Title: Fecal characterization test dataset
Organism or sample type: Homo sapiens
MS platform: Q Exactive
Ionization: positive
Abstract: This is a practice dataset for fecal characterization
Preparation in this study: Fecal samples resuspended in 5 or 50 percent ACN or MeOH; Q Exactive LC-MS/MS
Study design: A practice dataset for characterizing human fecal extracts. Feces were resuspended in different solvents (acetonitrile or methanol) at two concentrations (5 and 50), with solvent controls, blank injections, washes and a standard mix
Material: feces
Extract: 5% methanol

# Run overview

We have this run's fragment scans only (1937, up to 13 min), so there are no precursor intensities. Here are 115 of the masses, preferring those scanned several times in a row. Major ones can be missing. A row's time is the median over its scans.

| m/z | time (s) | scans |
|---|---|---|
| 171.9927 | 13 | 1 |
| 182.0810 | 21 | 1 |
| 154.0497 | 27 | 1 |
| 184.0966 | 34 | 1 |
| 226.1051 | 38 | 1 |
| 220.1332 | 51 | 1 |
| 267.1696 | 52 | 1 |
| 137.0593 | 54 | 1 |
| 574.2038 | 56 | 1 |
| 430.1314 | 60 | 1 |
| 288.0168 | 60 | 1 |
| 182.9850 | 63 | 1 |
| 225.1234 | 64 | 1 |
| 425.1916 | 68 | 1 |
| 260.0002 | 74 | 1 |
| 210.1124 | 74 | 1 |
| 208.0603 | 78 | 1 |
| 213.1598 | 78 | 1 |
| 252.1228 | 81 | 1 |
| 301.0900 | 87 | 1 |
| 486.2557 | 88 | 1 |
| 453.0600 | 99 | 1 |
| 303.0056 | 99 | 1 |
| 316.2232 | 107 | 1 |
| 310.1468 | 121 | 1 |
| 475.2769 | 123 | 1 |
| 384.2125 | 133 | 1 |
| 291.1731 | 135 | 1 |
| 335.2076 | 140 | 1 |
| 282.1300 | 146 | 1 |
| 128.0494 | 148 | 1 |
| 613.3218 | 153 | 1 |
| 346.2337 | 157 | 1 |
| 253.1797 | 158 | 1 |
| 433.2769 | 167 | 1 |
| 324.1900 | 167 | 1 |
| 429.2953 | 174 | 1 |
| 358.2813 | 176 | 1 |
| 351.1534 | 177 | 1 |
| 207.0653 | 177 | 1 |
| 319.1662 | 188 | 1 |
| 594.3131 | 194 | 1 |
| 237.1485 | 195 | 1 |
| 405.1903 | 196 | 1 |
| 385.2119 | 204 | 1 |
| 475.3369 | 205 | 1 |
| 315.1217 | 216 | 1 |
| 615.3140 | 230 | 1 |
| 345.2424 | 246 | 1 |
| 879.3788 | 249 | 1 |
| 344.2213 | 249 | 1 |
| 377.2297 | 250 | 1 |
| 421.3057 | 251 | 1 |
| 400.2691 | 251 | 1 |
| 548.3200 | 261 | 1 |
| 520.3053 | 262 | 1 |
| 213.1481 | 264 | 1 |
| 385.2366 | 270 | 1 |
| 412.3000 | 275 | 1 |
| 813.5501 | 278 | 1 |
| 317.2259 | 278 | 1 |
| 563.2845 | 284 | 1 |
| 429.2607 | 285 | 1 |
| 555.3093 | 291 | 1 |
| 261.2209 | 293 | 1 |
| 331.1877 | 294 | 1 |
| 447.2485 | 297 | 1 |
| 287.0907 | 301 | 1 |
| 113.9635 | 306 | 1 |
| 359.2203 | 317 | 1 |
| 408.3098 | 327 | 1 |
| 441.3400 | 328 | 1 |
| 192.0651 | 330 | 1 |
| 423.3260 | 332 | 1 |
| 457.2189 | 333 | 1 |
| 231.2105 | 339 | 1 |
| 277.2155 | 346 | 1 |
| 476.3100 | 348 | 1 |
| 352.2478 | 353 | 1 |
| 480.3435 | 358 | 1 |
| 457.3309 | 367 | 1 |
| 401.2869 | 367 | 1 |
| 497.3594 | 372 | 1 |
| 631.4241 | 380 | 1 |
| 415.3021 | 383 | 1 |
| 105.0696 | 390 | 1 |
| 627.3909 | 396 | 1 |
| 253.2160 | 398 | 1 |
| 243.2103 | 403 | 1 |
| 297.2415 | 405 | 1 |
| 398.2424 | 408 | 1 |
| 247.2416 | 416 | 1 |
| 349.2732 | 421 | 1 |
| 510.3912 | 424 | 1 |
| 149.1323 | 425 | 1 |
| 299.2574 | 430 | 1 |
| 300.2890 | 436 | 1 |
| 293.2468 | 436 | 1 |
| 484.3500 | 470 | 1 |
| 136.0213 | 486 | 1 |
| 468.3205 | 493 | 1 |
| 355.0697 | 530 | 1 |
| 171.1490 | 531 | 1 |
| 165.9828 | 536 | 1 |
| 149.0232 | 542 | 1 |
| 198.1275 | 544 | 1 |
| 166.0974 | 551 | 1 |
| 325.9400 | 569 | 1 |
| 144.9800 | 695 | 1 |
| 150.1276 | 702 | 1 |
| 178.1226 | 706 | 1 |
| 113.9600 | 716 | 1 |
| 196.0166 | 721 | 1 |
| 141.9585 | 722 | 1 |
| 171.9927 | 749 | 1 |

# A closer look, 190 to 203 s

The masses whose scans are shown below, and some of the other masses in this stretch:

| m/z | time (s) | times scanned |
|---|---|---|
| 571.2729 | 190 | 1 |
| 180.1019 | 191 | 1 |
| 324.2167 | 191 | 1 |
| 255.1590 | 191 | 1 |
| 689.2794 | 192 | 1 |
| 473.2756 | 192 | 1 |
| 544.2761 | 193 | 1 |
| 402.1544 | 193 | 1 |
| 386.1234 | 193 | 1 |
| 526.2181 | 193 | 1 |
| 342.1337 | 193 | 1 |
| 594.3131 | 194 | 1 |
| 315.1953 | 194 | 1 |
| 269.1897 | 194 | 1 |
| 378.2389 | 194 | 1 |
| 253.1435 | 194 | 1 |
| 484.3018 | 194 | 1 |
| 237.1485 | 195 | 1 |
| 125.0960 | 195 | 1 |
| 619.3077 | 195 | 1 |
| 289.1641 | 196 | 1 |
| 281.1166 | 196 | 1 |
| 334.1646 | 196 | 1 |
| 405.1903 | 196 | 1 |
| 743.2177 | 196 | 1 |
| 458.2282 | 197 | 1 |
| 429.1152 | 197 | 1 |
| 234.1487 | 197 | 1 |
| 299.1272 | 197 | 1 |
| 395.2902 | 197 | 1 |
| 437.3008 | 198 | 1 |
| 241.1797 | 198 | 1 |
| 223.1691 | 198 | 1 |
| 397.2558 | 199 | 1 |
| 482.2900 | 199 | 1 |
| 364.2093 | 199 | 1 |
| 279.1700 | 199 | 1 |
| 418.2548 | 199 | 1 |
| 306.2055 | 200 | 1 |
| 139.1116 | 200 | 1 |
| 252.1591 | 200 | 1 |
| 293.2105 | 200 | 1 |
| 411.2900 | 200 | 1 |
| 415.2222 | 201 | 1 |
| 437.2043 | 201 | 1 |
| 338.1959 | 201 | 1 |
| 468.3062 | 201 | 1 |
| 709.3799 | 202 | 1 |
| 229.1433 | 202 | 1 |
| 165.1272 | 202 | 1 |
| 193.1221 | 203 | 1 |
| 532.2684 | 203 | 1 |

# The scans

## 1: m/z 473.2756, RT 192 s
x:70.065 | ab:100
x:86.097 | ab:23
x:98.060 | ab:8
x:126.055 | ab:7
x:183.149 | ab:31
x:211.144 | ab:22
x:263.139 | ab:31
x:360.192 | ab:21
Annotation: C25H37N4O5+; most likely C25H36N4O5 as [M+H]+. No structure assigned. (p = 1.00). Likely class: Polypeptides.
Chance of each structure for C25H36N4O5 [M+H]+:
12% CCC(C)C(N)C(=O)N1CCCC1C(=O)N1CCCC1C(=O)NC(Cc1ccccc1)C(=O)O (in silico)
6% CC(C)CC(N)C(=O)N1CCCC1C(=O)N1CCCC1C(=O)NC(Cc1ccccc1)C(=O)O (in silico)
82% something else
Peak formulas, by exact mass:
m/z 70.065 C4H8N+
m/z 86.097 C5H12N+
m/z 98.060 C5H8NO+
m/z 126.055 C6H8NO2+
m/z 183.149 C10H19N2O+
m/z 211.144 C11H19N2O2+
m/z 263.139 C14H19N2O3+
m/z 360.192 C19H26N3O4+

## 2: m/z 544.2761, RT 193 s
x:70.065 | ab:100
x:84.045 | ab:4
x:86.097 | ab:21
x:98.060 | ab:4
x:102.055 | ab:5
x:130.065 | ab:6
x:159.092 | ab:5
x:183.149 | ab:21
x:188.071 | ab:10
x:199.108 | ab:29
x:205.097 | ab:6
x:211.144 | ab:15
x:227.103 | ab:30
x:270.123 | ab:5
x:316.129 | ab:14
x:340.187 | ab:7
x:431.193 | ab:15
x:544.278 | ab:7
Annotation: C27H38N5O7+; most likely C27H37N5O7 as [M+H]+. No structure assigned. (p = 1.00). Likely class: Polypeptides.
Chance of each structure for C27H37N5O7 [M+H]+:
9% CC(C)CC(N)C(=O)N1CCCC1C(=O)NC(CCC(=O)O)C(=O)NC(Cc1c[nH]c2ccccc12)C(=O)O (in silico)
6% CCC(C)C(N)C(=O)N1CCCC1C(=O)NC(CCC(=O)O)C(=O)NC(Cc1c[nH]c2ccccc12)C(=O)O (in silico)
85% something else
Peak formulas, by exact mass:
m/z 70.065 C4H8N+
m/z 86.097 C5H12N+
m/z 102.055 C4H8NO2+
m/z 130.065 C9H8N+
m/z 159.092 C10H11N2+
m/z 183.149 C10H19N2O+
m/z 188.071 C11H10NO2+
m/z 199.108 C9H15N2O3+
m/z 205.097 C11H13N2O2+
m/z 211.144 C11H19N2O2+
m/z 227.103 C10H15N2O4+
m/z 270.123 C15H16N3O2+
m/z 316.129 C16H18N3O4+
m/z 340.187 C16H26N3O5+
m/z 431.193 C21H27N4O6+
m/z 544.278 C27H38N5O7+ precursor

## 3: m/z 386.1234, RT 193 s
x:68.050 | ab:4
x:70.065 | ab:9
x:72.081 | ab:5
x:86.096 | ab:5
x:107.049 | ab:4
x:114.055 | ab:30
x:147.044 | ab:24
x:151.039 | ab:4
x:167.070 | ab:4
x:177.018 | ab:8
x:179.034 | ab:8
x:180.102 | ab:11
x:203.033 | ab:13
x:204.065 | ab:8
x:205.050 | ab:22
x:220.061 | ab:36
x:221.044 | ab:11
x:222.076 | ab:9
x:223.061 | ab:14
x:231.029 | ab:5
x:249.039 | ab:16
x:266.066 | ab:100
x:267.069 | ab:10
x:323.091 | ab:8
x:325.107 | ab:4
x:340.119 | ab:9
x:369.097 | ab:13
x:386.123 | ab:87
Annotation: Ion formula C20H20NO7+; adduct and structure open. (p = 0.99). Likely class: Flavonoids.
Peak formulas, by exact mass:
m/z 68.050 C4H6N+
m/z 70.065 C4H8N+
m/z 72.081 C4H10N+
m/z 86.096 C5H12N+
m/z 107.049 C7H7O+
m/z 114.055 C5H8NO2+
m/z 147.044 C9H7O2+
m/z 151.039 C8H7O3+
m/z 167.070 C9H11O3+
m/z 177.018 C9H5O4+
m/z 179.034 C9H7O4+
m/z 180.102 C10H14NO2+
m/z 203.033 C11H7O4+
m/z 204.065 C11H10NO3+
m/z 205.050 C11H9O4+
m/z 220.061 C11H10NO4+
m/z 221.044 C11H9O5+
m/z 222.076 C11H12NO4+
m/z 223.061 C11H11O5+
m/z 231.029 C12H7O5+
m/z 249.039 C12H9O6+
m/z 266.066 C12H12NO6+
m/z 323.091 C19H15O5+
m/z 340.119 C19H18NO5+
m/z 369.097 C20H17O7+
m/z 386.123 C20H20NO7+ precursor

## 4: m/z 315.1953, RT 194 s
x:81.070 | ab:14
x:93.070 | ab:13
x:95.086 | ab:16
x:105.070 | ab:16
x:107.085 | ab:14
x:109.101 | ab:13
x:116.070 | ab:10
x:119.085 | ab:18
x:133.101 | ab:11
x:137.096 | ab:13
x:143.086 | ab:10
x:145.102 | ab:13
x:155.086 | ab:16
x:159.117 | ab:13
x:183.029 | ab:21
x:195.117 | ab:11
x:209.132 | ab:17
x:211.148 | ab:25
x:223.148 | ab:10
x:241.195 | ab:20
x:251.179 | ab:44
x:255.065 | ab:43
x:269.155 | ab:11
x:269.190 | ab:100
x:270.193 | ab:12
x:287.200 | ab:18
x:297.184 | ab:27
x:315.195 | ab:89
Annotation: Ion formula C20H27O3+; adduct and structure open. (p = 1.00).
Peak formulas, by exact mass:
m/z 81.070 C6H9+
m/z 93.070 C7H9+
m/z 95.086 C7H11+
m/z 105.070 C8H9+
m/z 107.085 C8H11+
m/z 109.101 C8H13+
m/z 119.085 C9H11+
m/z 133.101 C10H13+
m/z 137.096 C9H13O+
m/z 143.086 C11H11+
m/z 145.102 C11H13+
m/z 155.086 C12H11+
m/z 159.117 C12H15+
m/z 195.117 C15H15+
m/z 209.132 C16H17+
m/z 211.148 C16H19+
m/z 223.148 C17H19+
m/z 241.195 C18H25+
m/z 251.179 C19H23+
m/z 269.190 C19H25O+
m/z 287.200 C19H27O2+
m/z 297.184 C20H25O2+
m/z 315.195 C20H27O3+ precursor

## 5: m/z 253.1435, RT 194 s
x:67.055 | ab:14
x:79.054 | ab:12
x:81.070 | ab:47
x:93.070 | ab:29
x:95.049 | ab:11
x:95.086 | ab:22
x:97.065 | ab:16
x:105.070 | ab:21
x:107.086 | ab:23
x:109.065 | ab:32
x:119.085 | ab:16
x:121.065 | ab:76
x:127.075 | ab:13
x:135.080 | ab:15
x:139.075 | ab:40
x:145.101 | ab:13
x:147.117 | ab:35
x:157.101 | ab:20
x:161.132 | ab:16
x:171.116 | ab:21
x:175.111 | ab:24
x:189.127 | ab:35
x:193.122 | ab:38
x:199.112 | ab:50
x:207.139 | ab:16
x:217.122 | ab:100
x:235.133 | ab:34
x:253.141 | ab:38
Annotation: Ion formula C14H21O4+; adduct and structure open. (p = 1.00).
Peak formulas, by exact mass:
m/z 67.055 C5H7+
m/z 79.054 C6H7+
m/z 81.070 C6H9+
m/z 93.070 C7H9+
m/z 95.049 C6H7O+
m/z 95.086 C7H11+
m/z 97.065 C6H9O+
m/z 105.070 C8H9+
m/z 107.086 C8H11+
m/z 109.065 C7H9O+
m/z 119.085 C9H11+
m/z 121.065 C8H9O+
m/z 127.075 C7H11O2+
m/z 135.080 C9H11O+
m/z 139.075 C8H11O2+
m/z 145.101 C11H13+
m/z 147.117 C11H15+
m/z 157.101 C12H13+
m/z 161.132 C12H17+
m/z 171.116 C13H15+
m/z 175.111 C12H15O+
m/z 189.127 C13H17O+
m/z 193.122 C12H17O2+
m/z 199.112 C14H15O+
m/z 207.139 C13H19O2+
m/z 217.122 C14H17O2+
m/z 235.133 C14H19O3+
m/z 253.141 C14H21O4+ precursor

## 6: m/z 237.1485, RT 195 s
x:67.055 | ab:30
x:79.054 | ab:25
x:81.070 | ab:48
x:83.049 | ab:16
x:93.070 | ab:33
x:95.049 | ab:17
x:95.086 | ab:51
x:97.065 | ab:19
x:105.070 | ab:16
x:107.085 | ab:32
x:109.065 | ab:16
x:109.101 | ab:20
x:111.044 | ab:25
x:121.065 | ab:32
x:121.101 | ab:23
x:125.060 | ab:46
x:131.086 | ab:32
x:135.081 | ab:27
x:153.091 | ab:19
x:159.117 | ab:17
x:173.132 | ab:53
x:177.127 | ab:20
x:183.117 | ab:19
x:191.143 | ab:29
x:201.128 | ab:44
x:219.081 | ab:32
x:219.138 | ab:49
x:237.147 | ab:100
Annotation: Ion formula C14H21O3+; adduct and structure open. (p = 1.00).
Peak formulas, by exact mass:
m/z 67.055 C5H7+
m/z 79.054 C6H7+
m/z 81.070 C6H9+
m/z 83.049 C5H7O+
m/z 93.070 C7H9+
m/z 95.049 C6H7O+
m/z 95.086 C7H11+
m/z 97.065 C6H9O+
m/z 105.070 C8H9+
m/z 107.085 C8H11+
m/z 109.065 C7H9O+
m/z 109.101 C8H13+
m/z 111.044 C6H7O2+
m/z 121.065 C8H9O+
m/z 121.101 C9H13+
m/z 125.060 C7H9O2+
m/z 131.086 C10H11+
m/z 135.081 C9H11O+
m/z 153.091 C9H13O2+
m/z 159.117 C12H15+
m/z 173.132 C13H17+
m/z 177.127 C12H17O+
m/z 183.117 C14H15+
m/z 191.143 C13H19O+
m/z 201.128 C14H17O+
m/z 219.138 C14H19O2+
m/z 237.147 C14H21O3+ precursor

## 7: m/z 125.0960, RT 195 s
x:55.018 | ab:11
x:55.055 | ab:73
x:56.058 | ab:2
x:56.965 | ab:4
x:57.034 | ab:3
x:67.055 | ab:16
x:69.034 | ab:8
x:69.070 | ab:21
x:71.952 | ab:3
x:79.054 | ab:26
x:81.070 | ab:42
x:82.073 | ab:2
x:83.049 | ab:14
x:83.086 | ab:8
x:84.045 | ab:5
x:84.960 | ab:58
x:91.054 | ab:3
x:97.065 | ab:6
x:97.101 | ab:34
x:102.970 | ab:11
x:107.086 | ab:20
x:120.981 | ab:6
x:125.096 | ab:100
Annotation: Ion formula C8H13O+; adduct and structure open. Possibly formed in the source. (p = 1.00).
Peak formulas, by exact mass:
m/z 55.018 C3H3O+
m/z 55.055 C4H7+
m/z 67.055 C5H7+
m/z 69.034 C4H5O+
m/z 69.070 C5H9+
m/z 79.054 C6H7+
m/z 81.070 C6H9+
m/z 83.049 C5H7O+
m/z 83.086 C6H11+
m/z 97.065 C6H9O+
m/z 97.101 C7H13+
m/z 107.086 C8H11+
m/z 125.096 C8H13O+ precursor

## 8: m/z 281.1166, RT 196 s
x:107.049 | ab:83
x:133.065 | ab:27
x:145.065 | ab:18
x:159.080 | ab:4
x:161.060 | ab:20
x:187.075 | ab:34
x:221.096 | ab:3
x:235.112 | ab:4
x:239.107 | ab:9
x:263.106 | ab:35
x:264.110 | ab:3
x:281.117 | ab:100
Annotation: Ion formula C18H17O3+; adduct and structure open. (p = 1.00).
Peak formulas, by exact mass:
m/z 107.049 C7H7O+
m/z 133.065 C9H9O+
m/z 145.065 C10H9O+
m/z 159.080 C11H11O+
m/z 161.060 C10H9O2+
m/z 187.075 C12H11O2+
m/z 235.112 C17H15O+
m/z 239.107 C16H15O2+
m/z 263.106 C18H15O2+
m/z 281.117 C18H17O3+ precursor

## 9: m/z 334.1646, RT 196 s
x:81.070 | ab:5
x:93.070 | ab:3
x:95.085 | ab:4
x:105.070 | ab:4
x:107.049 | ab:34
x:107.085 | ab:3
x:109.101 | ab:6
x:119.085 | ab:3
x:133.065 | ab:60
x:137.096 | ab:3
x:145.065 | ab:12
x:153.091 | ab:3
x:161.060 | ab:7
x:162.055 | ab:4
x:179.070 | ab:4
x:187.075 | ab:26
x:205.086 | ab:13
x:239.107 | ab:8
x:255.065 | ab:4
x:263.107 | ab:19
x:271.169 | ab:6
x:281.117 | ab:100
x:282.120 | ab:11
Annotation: C18H24NO5+; most likely C18H20O5 as [M+NH4]+. No structure assigned. (p = 0.97).
Peak formulas, by exact mass:
m/z 81.070 C6H9+
m/z 95.085 C7H11+
m/z 105.070 C8H9+
m/z 107.049 C7H7O+
m/z 109.101 C8H13+
m/z 133.065 C9H9O+
m/z 145.065 C10H9O+
m/z 161.060 C10H9O2+
m/z 162.055 C9H8NO2+
m/z 187.075 C12H11O2+
m/z 205.086 C12H13O3+
m/z 239.107 C16H15O2+
m/z 263.107 C18H15O2+
m/z 281.117 C18H17O3+

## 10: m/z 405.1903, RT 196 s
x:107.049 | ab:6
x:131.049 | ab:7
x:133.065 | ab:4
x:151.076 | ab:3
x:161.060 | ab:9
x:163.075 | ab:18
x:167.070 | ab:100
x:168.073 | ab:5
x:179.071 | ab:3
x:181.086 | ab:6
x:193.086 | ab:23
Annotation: Ion formula C22H29O7+; adduct and structure open. (p = 1.00).
Peak formulas, by exact mass:
m/z 107.049 C7H7O+
m/z 131.049 C9H7O+
m/z 161.060 C10H9O2+
m/z 163.075 C10H11O2+
m/z 167.070 C9H11O3+
m/z 181.086 C10H13O3+
m/z 193.086 C11H13O3+

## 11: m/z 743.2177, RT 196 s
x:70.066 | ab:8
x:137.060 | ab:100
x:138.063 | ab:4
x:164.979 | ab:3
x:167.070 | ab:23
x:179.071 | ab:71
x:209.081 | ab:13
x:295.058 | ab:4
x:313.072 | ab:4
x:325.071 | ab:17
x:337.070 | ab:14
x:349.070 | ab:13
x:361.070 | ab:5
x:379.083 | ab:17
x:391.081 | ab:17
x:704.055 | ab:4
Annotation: C36H39O17+; most likely C36H38O17 as [M+H]+. No structure assigned. (p = 0.96). Likely class: Flavonoids.
Chance of each structure for C36H38O17 [M+H]+:
8% COc1cc(CCC(=O)OC2C(c3c(O)c(C4OC(CO)C(O)C(O)C4O)c(O)c4c(=O)cc(-c5ccc(O)cc5)oc34)OCC(O)C2O)ccc1O (in silico)
5% COc1cc(CCC(=O)OC2C(c3c(O)c(C4OC(CO)C(O)C(O)C4O)c4oc(-c5ccc(O)cc5)cc(=O)c4c3O)OCC(O)C2O)ccc1O (in silico)
87% something else
Peak formulas, by exact mass:
m/z 137.060 C8H9O2+
m/z 167.070 C9H11O3+
m/z 179.071 C10H11O3+
m/z 209.081 C11H13O4+
m/z 325.071 C18H13O6+
m/z 337.070 C19H13O6+
m/z 349.070 C20H13O6+
m/z 361.070 C21H13O6+
m/z 391.081 C22H15O7+

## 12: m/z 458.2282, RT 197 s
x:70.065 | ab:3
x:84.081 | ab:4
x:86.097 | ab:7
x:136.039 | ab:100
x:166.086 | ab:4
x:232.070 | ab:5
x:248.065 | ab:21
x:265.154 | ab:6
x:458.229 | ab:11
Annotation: Best ion formula, uncertain: C24H32N3O6+. (p = 0.53).
Peak formulas, by exact mass:
m/z 86.097 C5H12N+
m/z 136.039 C7H6NO2+
m/z 166.086 C9H12NO2+
m/z 265.154 C14H21N2O3+
m/z 458.229 C24H32N3O6+ precursor

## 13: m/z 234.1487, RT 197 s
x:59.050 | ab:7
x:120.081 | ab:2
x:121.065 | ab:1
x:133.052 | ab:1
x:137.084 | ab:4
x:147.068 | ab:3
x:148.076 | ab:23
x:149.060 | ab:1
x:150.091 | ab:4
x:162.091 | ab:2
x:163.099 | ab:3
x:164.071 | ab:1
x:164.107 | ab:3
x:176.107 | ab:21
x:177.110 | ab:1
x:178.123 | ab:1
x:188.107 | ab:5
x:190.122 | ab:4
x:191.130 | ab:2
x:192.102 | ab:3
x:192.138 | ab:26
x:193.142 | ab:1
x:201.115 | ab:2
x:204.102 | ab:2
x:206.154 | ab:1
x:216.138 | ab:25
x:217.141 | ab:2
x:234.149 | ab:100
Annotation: Ion formula C14H20NO2+; adduct and structure open. (p = 0.97).
Peak formulas, by exact mass:
m/z 59.050 C3H7O+
m/z 120.081 C8H10N+
m/z 121.065 C8H9O+
m/z 137.084 C8H11NO+•
m/z 147.068 C9H9NO+•
m/z 148.076 C9H10NO+
m/z 150.091 C9H12NO+
m/z 162.091 C10H12NO+
m/z 163.099 C10H13NO+•
m/z 164.071 C9H10NO2+
m/z 164.107 C10H14NO+
m/z 176.107 C11H14NO+
m/z 178.123 C11H16NO+
m/z 188.107 C12H14NO+
m/z 190.122 C12H16NO+
m/z 192.102 C11H14NO2+
m/z 192.138 C12H18NO+
m/z 204.102 C12H14NO2+
m/z 206.154 C13H20NO+
m/z 216.138 C14H18NO+
m/z 234.149 C14H20NO2+ precursor

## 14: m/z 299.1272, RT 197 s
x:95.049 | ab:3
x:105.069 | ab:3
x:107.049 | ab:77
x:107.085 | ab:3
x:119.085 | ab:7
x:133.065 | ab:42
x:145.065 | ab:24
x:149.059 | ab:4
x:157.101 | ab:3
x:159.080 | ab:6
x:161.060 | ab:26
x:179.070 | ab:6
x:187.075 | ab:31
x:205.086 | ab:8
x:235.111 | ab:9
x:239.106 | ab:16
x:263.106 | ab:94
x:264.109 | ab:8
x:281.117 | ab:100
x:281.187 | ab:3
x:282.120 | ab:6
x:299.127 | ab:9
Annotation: Elutes with scan 9, and the two masses fit one molecule, C18H20O5, as [M+NH4]+ there and [M+H-H2O]+ here. Going by this scan only: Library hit: Enterolactone; C18H18O4; [M+H]+; O=C1OCC(Cc2cccc(O)c2)C1Cc1cccc(O)c1. Class: Lignans, neolignans and related compounds / Furanoid lignans.
Peak formulas, by exact mass:
m/z 107.049 C7H7O+ from *Cc1cccc(O)c1
m/z 133.065 C9H9O+
m/z 145.065 C10H9O+
m/z 149.059 C9H9O2+
m/z 159.080 C11H11O+
m/z 161.060 C10H9O2+
m/z 179.070 C10H11O3+
m/z 187.075 C12H11O2+
m/z 205.086 C12H13O3+
m/z 235.111 C17H15O+
m/z 239.106 C16H15O2+
m/z 263.106 C18H15O2+
m/z 281.117 C18H17O3+
m/z 299.127 C18H19O4+ precursor

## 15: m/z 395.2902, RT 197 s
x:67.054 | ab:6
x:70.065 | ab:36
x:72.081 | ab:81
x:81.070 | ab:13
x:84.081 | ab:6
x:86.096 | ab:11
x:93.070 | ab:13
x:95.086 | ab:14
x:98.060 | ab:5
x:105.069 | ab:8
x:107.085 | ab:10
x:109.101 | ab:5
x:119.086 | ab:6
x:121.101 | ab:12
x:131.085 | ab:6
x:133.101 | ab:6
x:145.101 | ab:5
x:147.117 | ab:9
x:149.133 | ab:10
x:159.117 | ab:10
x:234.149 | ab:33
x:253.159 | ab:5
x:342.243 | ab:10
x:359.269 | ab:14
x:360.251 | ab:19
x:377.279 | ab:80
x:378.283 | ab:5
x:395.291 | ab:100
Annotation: C22H39N2O4+; most likely C22H38N2O4 as [M+H]+. No structure assigned. (p = 0.91).
Peak formulas, by exact mass:
m/z 67.054 C5H7+
m/z 70.065 C4H8N+
m/z 72.081 C4H10N+
m/z 81.070 C6H9+
m/z 84.081 C5H10N+
m/z 86.096 C5H12N+
m/z 93.070 C7H9+
m/z 95.086 C7H11+
m/z 98.060 C5H8NO+
m/z 105.069 C8H9+
m/z 107.085 C8H11+
m/z 109.101 C8H13+
m/z 119.086 C9H11+
m/z 121.101 C9H13+
m/z 131.085 C10H11+
m/z 133.101 C10H13+
m/z 145.101 C11H13+
m/z 147.117 C11H15+
m/z 149.133 C11H17+
m/z 159.117 C12H15+
m/z 234.149 C14H20NO2+
m/z 342.243 C22H32NO2+
m/z 359.269 C22H35N2O2+
m/z 377.279 C22H37N2O3+
m/z 395.291 C22H39N2O4+ precursor

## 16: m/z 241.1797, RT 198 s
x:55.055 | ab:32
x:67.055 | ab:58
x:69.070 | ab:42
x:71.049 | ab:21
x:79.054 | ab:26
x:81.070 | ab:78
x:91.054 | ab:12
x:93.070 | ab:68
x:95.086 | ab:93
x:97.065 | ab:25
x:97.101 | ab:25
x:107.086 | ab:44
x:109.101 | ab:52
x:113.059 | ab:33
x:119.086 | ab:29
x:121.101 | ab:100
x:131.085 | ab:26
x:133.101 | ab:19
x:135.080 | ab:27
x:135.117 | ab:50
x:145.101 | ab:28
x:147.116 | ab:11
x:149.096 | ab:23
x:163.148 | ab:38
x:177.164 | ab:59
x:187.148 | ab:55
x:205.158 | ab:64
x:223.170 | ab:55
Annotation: Ion formula C14H25O3+; adduct and structure open. (p = 0.99).
Peak formulas, by exact mass:
m/z 55.055 C4H7+
m/z 67.055 C5H7+
m/z 69.070 C5H9+
m/z 71.049 C4H7O+
m/z 79.054 C6H7+
m/z 81.070 C6H9+
m/z 91.054 C7H7+
m/z 93.070 C7H9+
m/z 95.086 C7H11+
m/z 97.065 C6H9O+
m/z 97.101 C7H13+
m/z 107.086 C8H11+
m/z 109.101 C8H13+
m/z 113.059 C6H9O2+
m/z 119.086 C9H11+
m/z 121.101 C9H13+
m/z 131.085 C10H11+
m/z 135.117 C10H15+
m/z 145.101 C11H13+
m/z 147.116 C11H15+
m/z 163.148 C12H19+
m/z 177.164 C13H21+
m/z 187.148 C14H19+
m/z 205.158 C14H21O+
m/z 223.170 C14H23O2+

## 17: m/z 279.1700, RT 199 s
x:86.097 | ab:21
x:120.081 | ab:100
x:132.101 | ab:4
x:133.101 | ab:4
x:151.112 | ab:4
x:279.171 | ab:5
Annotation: C15H22N2O3, seen as [M+H]+. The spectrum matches H-Phe-Leu-OH, CC(C)CC(NC(=O)C(N)Cc1ccccc1)C(=O)O (MSI level 2). Could also be Phenylalanylisoleucine (CCC(C)C(NC(=O)C(N)Cc1ccccc1)C(=O)O). Compound class: Organic acids and derivatives > Carboxylic acids and derivatives.
Peak formulas, by exact mass:
m/z 86.097 C5H12N+
m/z 120.081 C8H10N+
m/z 132.101 C6H14NO2+
m/z 279.171 C15H23N2O3+ precursor

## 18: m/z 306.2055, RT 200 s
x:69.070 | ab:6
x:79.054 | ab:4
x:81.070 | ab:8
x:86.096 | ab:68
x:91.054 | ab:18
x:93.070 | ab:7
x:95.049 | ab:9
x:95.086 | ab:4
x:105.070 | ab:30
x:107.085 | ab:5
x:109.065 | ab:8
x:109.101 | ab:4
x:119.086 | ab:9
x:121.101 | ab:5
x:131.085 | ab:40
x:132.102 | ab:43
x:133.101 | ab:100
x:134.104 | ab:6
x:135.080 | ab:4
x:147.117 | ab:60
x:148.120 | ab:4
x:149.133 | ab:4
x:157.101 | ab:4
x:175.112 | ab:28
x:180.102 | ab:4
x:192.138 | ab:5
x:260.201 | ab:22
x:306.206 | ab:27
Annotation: Ion formula C18H28NO3+; adduct and structure open. (p = 1.00). Likely class: Carboxylic acids and derivatives.
Peak formulas, by exact mass:
m/z 69.070 C5H9+
m/z 81.070 C6H9+
m/z 86.096 C5H12N+
m/z 91.054 C7H7+
m/z 93.070 C7H9+
m/z 95.049 C6H7O+
m/z 95.086 C7H11+
m/z 105.070 C8H9+
m/z 107.085 C8H11+
m/z 109.065 C7H9O+
m/z 109.101 C8H13+
m/z 119.086 C9H11+
m/z 121.101 C9H13+
m/z 131.085 C10H11+
m/z 132.102 C6H14NO2+
m/z 133.101 C10H13+
m/z 135.080 C9H11O+
m/z 147.117 C11H15+
m/z 149.133 C11H17+
m/z 175.112 C12H15O+
m/z 192.138 C12H18NO+
m/z 260.201 C17H26NO+
m/z 306.206 C18H28NO3+ precursor

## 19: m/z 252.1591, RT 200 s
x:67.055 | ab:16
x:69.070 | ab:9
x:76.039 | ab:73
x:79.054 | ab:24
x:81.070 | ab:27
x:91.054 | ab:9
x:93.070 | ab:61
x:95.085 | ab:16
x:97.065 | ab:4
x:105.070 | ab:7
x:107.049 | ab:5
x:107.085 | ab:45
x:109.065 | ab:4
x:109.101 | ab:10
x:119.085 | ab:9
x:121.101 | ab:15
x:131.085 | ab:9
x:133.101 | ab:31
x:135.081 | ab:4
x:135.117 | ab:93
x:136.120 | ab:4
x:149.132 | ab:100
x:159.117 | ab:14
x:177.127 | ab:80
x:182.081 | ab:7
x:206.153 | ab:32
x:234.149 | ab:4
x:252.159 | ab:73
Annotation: Ion formula C14H22NO3+; adduct and structure open. (p = 0.99). Likely class: Carboxylic acids and derivatives.
Peak formulas, by exact mass:
m/z 67.055 C5H7+
m/z 69.070 C5H9+
m/z 76.039 C2H6NO2+
m/z 79.054 C6H7+
m/z 81.070 C6H9+
m/z 91.054 C7H7+
m/z 93.070 C7H9+
m/z 95.085 C7H11+
m/z 97.065 C6H9O+
m/z 105.070 C8H9+
m/z 107.049 C7H7O+
m/z 107.085 C8H11+
m/z 109.065 C7H9O+
m/z 109.101 C8H13+
m/z 119.085 C9H11+
m/z 121.101 C9H13+
m/z 131.085 C10H11+
m/z 133.101 C10H13+
m/z 135.081 C9H11O+
m/z 135.117 C10H15+
m/z 149.132 C11H17+
m/z 159.117 C12H15+
m/z 177.127 C12H17O+
m/z 182.081 C9H12NO3+
m/z 206.153 C13H20NO+
m/z 234.149 C14H20NO2+
m/z 252.159 C14H22NO3+ precursor

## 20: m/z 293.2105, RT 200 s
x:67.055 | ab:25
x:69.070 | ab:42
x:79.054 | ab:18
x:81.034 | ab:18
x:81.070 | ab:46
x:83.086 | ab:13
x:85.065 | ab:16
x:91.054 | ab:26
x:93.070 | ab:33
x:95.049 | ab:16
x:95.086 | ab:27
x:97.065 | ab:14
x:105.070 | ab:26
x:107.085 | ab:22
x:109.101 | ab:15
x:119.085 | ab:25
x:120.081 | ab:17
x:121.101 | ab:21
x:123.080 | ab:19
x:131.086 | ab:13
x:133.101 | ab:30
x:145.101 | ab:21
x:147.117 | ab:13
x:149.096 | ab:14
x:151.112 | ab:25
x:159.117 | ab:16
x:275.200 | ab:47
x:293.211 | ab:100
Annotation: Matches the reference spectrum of FA 18:3;O2: C18H30O4, ion [M+H-H2O]+. Only the carbons, unsaturation and extra oxygens of the chain are known. Class: fatty acid.
Peak formulas, by exact mass:
m/z 67.055 C5H7+
m/z 69.070 C5H9+
m/z 79.054 C6H7+
m/z 81.034 C5H5O+
m/z 81.070 C6H9+
m/z 83.086 C6H11+
m/z 85.065 C5H9O+
m/z 91.054 C7H7+
m/z 93.070 C7H9+
m/z 95.049 C6H7O+
m/z 95.086 C7H11+
m/z 97.065 C6H9O+
m/z 105.070 C8H9+
m/z 107.085 C8H11+
m/z 109.101 C8H13+
m/z 119.085 C9H11+
m/z 121.101 C9H13+
m/z 123.080 C8H11O+
m/z 131.086 C10H11+
m/z 133.101 C10H13+
m/z 145.101 C11H13+
m/z 147.117 C11H15+
m/z 149.096 C10H13O+
m/z 151.112 C10H15O+
m/z 159.117 C12H15+
m/z 275.200 C18H27O2+
m/z 293.211 C18H29O3+ precursor

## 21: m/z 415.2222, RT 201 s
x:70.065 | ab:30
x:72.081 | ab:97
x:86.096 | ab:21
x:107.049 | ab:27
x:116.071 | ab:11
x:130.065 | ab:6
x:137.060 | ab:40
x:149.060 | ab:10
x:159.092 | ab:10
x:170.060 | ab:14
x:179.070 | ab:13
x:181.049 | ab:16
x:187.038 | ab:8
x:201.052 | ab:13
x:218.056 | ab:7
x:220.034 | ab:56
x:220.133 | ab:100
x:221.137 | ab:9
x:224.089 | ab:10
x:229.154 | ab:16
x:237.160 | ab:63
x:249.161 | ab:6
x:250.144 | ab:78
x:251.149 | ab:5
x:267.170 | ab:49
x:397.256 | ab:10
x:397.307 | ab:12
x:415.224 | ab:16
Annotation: C23H31N2O5+; most likely C23H30N2O5 as [M+H]+. No structure assigned. (p = 0.96). Likely class: Phenols.
Chance of each structure for C23H30N2O5 [M+H]+:
22% COc1cc(CCC(=O)NCCCCNC(=O)CCc2ccc(O)cc2)ccc1O (in silico)
78% something else
Peak formulas, by exact mass:
m/z 70.065 C4H8N+
m/z 72.081 C4H10N+
m/z 86.096 C5H12N+
m/z 107.049 C7H7O+
m/z 116.071 C5H10NO2+
m/z 130.065 C9H8N+
m/z 137.060 C8H9O2+
m/z 149.060 C9H9O2+
m/z 159.092 C10H11N2+
m/z 170.060 C11H8NO+
m/z 179.070 C10H11O3+
m/z 181.049 C9H9O4+
m/z 220.133 C13H18NO2+
m/z 229.154 C11H21N2O3+
m/z 237.160 C13H21N2O2+
m/z 250.144 C14H20NO3+
m/z 267.170 C14H23N2O3+
m/z 415.224 C23H31N2O5+ precursor

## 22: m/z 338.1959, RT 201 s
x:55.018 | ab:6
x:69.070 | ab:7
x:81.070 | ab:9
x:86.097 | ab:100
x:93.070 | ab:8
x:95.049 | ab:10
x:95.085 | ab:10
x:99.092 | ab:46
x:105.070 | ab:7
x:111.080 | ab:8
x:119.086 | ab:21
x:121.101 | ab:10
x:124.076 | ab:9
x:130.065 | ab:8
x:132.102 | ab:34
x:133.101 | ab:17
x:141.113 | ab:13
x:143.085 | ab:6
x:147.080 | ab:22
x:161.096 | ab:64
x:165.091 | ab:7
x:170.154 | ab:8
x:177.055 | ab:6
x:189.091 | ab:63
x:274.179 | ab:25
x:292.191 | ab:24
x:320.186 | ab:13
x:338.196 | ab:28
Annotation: Ion formula C18H28NO5+; adduct and structure open. (p = 1.00). Likely class: Carboxylic acids and derivatives.
Peak formulas, by exact mass:
m/z 55.018 C3H3O+
m/z 69.070 C5H9+
m/z 81.070 C6H9+
m/z 86.097 C5H12N+
m/z 93.070 C7H9+
m/z 95.049 C6H7O+
m/z 95.085 C7H11+
m/z 105.070 C8H9+
m/z 111.080 C7H11O+
m/z 119.086 C9H11+
m/z 121.101 C9H13+
m/z 124.076 C7H10NO+
m/z 130.065 C9H8N+
m/z 132.102 C6H14NO2+
m/z 133.101 C10H13+
m/z 143.085 C11H11+
m/z 147.080 C10H11O+
m/z 161.096 C11H13O+
m/z 165.091 C10H13O2+
m/z 170.154 C10H20NO+
m/z 177.055 C10H9O3+
m/z 189.091 C12H13O2+
m/z 274.179 C17H24NO2+
m/z 292.191 C17H26NO3+
m/z 320.186 C18H26NO4+
m/z 338.196 C18H28NO5+ precursor

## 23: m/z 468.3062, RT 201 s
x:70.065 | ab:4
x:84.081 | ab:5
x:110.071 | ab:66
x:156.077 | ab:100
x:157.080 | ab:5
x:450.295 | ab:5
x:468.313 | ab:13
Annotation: C24H42N3O6+; most likely C24H41N3O6 as [M+H]+. No structure assigned. (p = 0.94). Likely class: Carboxylic acids and derivatives.
Peak formulas, by exact mass:
m/z 70.065 C4H8N+
m/z 84.081 C5H10N+
m/z 110.071 C5H8N3+
m/z 156.077 C6H10N3O2+
m/z 450.295 C24H40N3O5+

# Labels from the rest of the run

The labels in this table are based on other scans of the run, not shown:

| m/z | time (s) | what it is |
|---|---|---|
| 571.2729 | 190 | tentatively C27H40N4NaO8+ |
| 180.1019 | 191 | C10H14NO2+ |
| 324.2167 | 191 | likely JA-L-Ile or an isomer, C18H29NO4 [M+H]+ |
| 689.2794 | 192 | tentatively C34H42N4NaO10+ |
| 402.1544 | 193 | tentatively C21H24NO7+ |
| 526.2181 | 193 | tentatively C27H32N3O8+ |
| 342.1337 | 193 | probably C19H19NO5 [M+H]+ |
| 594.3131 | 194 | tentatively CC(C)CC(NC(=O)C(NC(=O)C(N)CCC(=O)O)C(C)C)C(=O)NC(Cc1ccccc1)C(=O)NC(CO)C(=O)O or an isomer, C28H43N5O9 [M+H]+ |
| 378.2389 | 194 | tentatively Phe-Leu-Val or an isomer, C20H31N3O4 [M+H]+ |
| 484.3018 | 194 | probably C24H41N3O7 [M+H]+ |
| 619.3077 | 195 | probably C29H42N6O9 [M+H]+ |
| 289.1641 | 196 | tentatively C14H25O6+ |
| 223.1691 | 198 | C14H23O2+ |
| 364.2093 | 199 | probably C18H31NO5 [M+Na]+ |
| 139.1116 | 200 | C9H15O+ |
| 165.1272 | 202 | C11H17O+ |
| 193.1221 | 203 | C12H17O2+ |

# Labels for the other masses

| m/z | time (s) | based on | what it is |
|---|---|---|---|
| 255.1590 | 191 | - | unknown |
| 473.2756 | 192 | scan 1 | probably C25H36N4O5 [M+H]+ |
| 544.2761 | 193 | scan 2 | probably C27H37N5O7 [M+H]+ |
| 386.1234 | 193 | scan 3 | C20H20NO7+ |
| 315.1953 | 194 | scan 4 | C20H27O3+ |
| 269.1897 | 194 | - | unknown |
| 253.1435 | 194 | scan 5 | C14H21O4+ |
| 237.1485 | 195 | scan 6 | C14H21O3+ |
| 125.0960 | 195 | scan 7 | C8H13O+ |
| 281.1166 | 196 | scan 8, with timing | probably [M+H-H2O]+ of the molecule that gives 299.1272 (putatively Enterolactone) |
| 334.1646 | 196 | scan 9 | probably C18H20O5 [M+NH4]+ |
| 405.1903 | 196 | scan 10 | C22H29O7+ |
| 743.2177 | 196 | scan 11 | probably C36H38O17 [M+H]+ |
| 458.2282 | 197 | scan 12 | tentatively C24H32N3O6+ |
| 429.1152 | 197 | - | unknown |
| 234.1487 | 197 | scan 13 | C14H20NO2+ |
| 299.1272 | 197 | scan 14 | putatively Enterolactone, C18H18O4 [M+H]+ |
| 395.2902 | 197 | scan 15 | probably C22H38N2O4 [M+H]+ |
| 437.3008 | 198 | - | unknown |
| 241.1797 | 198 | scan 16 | C14H25O3+ |
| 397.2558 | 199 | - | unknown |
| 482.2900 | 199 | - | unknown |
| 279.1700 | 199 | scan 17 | putatively H-Phe-Leu-OH or an isomer, C15H22N2O3 [M+H]+ |
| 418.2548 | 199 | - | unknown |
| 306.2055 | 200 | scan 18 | C18H28NO3+ |
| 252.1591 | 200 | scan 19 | C14H22NO3+ |
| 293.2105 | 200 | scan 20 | putatively FA 18:3;O2, C18H30O4 [M+H-H2O]+ |
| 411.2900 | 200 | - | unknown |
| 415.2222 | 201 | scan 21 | probably C23H30N2O5 [M+H]+ |
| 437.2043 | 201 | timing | probably [M+Na]+ of the molecule that gives 415.2222 (C23H30N2O5) |
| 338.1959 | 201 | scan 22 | C18H28NO5+ |
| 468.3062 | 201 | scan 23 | probably C24H41N3O6 [M+H]+ |
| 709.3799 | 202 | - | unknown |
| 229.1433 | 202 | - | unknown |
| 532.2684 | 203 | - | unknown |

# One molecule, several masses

- At 197 s, 2 masses probably come from one molecule, putatively Enterolactone (C18H18O4): 299.1272 [M+H]+ and 281.1166 [M+H-H2O]+.
- At 201 s, 2 masses probably come from one molecule, C23H30N2O5: 415.2222 [M+H]+ and 437.2043 [M+Na]+.